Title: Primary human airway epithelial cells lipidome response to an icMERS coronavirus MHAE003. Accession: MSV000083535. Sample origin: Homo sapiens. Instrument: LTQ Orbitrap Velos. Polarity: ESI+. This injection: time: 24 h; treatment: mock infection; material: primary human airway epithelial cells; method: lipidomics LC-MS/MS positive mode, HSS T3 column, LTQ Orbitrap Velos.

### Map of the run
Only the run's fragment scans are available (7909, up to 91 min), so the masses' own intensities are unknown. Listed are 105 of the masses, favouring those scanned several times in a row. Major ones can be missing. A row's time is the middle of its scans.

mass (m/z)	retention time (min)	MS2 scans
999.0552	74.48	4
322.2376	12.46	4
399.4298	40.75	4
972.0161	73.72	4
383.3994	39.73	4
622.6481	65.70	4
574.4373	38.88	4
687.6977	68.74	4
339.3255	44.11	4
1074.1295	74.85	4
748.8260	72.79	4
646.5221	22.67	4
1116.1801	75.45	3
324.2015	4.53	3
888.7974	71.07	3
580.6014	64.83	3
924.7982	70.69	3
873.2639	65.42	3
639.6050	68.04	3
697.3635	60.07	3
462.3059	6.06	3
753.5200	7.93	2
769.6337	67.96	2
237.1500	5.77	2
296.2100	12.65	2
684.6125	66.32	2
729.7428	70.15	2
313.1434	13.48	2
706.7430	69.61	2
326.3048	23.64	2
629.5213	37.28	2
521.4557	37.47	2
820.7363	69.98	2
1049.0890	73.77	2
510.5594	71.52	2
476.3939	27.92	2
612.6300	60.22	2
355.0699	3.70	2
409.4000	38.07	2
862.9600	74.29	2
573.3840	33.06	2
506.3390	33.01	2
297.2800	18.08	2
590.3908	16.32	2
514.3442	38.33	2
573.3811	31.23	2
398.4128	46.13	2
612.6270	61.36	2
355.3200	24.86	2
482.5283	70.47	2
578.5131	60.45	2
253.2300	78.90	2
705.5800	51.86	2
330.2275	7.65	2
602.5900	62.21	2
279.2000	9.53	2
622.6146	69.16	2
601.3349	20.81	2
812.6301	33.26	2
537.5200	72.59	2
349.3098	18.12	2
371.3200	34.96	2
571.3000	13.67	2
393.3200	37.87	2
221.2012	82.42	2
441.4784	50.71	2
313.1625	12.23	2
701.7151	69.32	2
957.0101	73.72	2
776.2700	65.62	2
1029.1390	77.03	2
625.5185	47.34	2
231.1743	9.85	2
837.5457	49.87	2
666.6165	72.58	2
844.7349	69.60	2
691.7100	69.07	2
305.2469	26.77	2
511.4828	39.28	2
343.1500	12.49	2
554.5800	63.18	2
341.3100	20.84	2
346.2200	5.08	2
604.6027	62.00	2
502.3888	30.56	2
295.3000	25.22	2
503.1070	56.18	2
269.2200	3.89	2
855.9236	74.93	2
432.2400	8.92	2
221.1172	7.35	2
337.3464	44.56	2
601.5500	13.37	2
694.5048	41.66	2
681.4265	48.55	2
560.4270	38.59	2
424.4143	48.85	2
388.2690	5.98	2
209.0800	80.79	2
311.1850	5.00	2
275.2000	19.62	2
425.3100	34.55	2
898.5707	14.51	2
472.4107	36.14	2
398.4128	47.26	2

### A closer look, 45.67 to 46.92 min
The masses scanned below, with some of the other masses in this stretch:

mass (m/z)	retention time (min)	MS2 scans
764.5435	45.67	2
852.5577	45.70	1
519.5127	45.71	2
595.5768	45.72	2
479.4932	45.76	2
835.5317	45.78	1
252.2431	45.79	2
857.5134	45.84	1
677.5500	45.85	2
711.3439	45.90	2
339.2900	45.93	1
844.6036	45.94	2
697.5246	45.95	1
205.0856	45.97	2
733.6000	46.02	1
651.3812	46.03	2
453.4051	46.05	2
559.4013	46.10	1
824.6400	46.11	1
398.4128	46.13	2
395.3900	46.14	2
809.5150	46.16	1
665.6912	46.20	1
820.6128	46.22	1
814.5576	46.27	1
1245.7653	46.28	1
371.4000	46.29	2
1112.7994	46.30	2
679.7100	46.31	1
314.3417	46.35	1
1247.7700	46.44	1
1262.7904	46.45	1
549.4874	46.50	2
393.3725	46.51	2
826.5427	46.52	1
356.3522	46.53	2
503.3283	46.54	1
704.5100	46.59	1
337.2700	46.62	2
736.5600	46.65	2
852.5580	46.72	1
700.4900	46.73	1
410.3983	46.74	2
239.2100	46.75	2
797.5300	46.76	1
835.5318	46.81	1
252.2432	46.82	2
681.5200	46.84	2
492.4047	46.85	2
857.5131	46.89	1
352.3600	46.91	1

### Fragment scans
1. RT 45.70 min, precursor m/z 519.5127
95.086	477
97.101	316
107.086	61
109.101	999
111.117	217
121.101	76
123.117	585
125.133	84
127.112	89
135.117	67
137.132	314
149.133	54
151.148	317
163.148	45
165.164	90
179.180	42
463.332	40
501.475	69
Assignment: Candidate ion formulas, none certain: C35H67O2+ 0.74. Assuming C35H67O2+: assigned ions: 179.180 C13H23+, 165.164 C12H21+, 163.148 C12H19+, 151.148 C11H19+, 149.133 C11H17+, 137.132 C10H17+, 135.117 C10H15+, 127.112 C8H15O+, 125.133 C9H17+, 123.117 C9H15+, 121.101 C9H13+, 111.117 C8H15+, 109.101 C8H13+, 107.086 C8H11+, 97.101 C7H13+, 95.086 C7H11+.

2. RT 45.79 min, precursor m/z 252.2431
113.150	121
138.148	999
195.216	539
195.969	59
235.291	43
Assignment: Ion formula C15H30N3+; adduct and structure open. This scan alone may not settle the call. Much of the strong signal is not assigned to this ion.

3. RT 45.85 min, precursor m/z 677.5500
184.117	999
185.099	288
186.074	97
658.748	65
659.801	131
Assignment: Tentative composition C45H73O4+. This scan alone may not settle the call. Much of the strong signal is not assigned to this ion.

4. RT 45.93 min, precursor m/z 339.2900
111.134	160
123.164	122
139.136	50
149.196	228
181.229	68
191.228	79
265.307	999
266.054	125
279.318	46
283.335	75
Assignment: Tentative composition C21H39O3+. This scan alone may not settle the call. Much of the strong signal is not assigned to this ion.

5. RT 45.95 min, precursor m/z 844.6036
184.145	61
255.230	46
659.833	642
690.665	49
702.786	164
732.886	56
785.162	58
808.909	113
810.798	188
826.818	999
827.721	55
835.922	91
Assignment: Tentative composition C46H87NO10P+. This scan alone may not settle the call. Much of the strong signal is not assigned to this ion.

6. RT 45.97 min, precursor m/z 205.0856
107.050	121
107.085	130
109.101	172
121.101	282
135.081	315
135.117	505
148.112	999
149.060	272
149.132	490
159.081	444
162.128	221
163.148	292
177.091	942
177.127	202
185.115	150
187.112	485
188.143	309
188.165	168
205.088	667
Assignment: Tentative composition C12H13O3+. This scan alone may not settle the call.

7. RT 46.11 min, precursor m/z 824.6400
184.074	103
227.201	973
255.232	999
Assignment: Likely formula C44H86O12 ([M+NH4]+, ion C44H90NO12+).
Chance of each structure for C44H86O12 [M+NH4]+:
- CCCCCCCCCCCCCC(=O)OCCOCCOCCOCCOCCOCCOCCOCCOCCOC(=O)CCCCCCCCCCC (in silico): 0.23
- other: 0.77
Annotated peaks:
- 227.201: C14H27O2+
- 255.232: C16H31O2+

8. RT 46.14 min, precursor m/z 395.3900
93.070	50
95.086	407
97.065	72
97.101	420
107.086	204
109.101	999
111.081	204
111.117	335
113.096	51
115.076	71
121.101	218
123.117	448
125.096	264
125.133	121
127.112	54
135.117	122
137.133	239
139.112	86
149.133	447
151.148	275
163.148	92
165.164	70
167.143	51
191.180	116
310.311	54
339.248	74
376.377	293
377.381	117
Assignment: Likely formula C26H50O2 ([M+H]+, ion C26H51O2+).
Annotated peaks:
- 93.070: C7H9+
- 95.086: C7H11+
- 97.065: C6H9O+
- 97.101: C7H13+
- 107.086: C8H11+
- 109.101: C8H13+
- 111.081: C7H11O+
- 111.117: C8H15+
- 113.096: C7H13O+
- 115.076: C6H11O2+
- 121.101: C9H13+
- 123.117: C9H15+
- 125.096: C8H13O+
- 125.133: C9H17+
- 127.112: C8H15O+
- 135.117: C10H15+
- 137.133: C10H17+
- 139.112: C9H15O+
- 149.133: C11H17+
- 151.148: C11H19+
- 163.148: C12H19+
- 165.164: C12H21+
- 167.143: C11H19O+
- 191.180: C14H23+

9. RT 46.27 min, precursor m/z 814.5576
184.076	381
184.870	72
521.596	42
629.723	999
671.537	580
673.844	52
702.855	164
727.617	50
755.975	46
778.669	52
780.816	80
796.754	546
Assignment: Tentative composition C44H81NO10P+. Much of the strong signal is not assigned to this ion.

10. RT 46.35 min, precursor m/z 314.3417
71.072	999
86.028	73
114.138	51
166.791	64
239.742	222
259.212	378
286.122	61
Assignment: Tentative composition C20H44NO+. This scan alone may not settle the call.

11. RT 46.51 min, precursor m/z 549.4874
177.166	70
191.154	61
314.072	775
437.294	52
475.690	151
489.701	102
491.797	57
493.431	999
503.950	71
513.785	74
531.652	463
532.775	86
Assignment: Ion formula C35H65O4+; adduct and structure open. This scan alone may not settle the call.

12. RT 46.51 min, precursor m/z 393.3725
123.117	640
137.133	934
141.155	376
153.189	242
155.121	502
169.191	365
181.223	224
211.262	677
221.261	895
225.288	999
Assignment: Tentative composition C26H49O2+. Much of the strong signal is not assigned to this ion.

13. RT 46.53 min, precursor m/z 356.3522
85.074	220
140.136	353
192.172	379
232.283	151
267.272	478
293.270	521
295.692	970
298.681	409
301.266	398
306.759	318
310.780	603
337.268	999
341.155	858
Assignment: Tentative composition C22H46NO2+. Much of the strong signal is not assigned to this ion.

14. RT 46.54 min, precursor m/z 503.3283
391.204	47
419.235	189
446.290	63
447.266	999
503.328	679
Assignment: Losses from the precursor: C4H8 to 447.266. Candidate ion formulas, none certain: C29H47N2O3S+ 0.24.

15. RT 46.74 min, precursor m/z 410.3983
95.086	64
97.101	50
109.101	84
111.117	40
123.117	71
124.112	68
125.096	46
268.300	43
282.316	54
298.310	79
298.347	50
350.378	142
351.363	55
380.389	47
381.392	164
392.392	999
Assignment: Likely formula C26H51NO2 ([M+H]+, ion C26H52NO2+).

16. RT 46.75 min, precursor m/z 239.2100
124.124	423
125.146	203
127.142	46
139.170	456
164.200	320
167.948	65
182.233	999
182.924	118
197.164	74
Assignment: Ion formula C14H27N2O+; adduct and structure open. This scan alone may not settle the call. Much of the strong signal is not assigned to this ion.

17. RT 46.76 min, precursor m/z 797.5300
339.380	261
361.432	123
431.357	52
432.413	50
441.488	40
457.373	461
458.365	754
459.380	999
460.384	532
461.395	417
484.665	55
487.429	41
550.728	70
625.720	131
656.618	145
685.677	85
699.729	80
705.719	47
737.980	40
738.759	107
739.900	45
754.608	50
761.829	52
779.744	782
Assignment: Tentative composition C44H78O10P+. Another ion of the same compound would help confirm this.

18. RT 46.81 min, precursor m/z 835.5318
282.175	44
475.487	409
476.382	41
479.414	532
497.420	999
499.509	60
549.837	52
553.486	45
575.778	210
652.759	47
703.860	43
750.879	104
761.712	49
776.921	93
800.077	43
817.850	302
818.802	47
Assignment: Tentative composition C48H76NaO10+.
Annotated peaks:
- 499.509: C32H67O3+
- 553.486: C34H65O5+

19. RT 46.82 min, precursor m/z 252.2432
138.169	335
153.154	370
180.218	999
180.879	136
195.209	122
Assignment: Ion formula C15H30N3+; adduct and structure open. This scan alone may not settle the call. Much of the strong signal is not assigned to this ion.

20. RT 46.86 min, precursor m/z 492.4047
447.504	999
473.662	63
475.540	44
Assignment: Tentative composition C30H54NO4+. This scan alone may not settle the call. Much of the strong signal is not assigned to this ion.

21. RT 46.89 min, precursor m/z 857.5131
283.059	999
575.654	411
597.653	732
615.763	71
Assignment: Tentative composition C43H79NaO13P+. This scan alone may not settle the call. Much of the strong signal is not assigned to this ion.

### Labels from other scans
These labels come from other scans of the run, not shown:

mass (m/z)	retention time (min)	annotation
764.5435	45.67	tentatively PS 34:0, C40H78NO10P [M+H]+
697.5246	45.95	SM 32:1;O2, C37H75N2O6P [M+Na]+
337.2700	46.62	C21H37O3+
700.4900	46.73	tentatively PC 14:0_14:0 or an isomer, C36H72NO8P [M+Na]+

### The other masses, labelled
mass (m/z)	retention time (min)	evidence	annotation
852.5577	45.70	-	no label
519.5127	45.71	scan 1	no label
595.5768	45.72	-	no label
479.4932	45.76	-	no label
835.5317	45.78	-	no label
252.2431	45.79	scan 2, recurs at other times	probably C15H30N3+ (the spectrum may be mixed) (perhaps background, or a peak's tail)
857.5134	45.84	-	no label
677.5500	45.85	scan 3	tentatively C45H73O4+ (the spectrum may be mixed)
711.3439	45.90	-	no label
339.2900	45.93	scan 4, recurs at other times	tentatively C21H39O3+ (the spectrum may be mixed) (perhaps background, or a peak's tail)
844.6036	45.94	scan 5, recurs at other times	tentatively C46H87NO10P+ (the spectrum may be mixed) (perhaps background, or a peak's tail)
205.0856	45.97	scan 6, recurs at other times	tentatively C12H13O3+ (perhaps background, or a peak's tail)
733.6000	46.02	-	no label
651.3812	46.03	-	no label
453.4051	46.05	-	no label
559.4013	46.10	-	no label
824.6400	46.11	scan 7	probably C44H86O12 [M+NH4]+
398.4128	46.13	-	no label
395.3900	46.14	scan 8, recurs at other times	probably C26H50O2 [M+H]+ (perhaps background, or a peak's tail)
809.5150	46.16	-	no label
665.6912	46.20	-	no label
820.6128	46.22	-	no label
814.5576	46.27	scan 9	tentatively C44H81NO10P+ (the spectrum may be mixed)
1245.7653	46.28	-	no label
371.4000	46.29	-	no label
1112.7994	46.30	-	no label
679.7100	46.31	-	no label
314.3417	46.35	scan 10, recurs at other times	tentatively C20H44NO+ (perhaps background, or a peak's tail)
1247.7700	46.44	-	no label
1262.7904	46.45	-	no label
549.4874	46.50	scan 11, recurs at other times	probably C35H65O4+ (perhaps background, or a peak's tail)
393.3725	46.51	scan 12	tentatively C26H49O2+ (the spectrum may be mixed)
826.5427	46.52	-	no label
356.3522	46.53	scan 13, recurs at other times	tentatively C22H46NO2+ (the spectrum may be mixed) (perhaps background, or a peak's tail)
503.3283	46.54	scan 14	no label
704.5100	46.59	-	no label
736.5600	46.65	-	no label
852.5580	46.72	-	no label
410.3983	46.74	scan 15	probably C26H51NO2 [M+H]+
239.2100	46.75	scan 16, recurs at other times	probably C14H27N2O+ (the spectrum may be mixed) (perhaps background, or a peak's tail)
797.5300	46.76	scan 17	tentatively C44H78O10P+
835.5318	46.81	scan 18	tentatively C48H76NaO10+
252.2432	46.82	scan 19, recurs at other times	probably C15H30N3+ (the spectrum may be mixed) (perhaps background, or a peak's tail)
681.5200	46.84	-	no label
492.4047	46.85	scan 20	tentatively C30H54NO4+ (the spectrum may be mixed)
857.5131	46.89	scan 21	tentatively C43H79NaO13P+ (the spectrum may be mixed)
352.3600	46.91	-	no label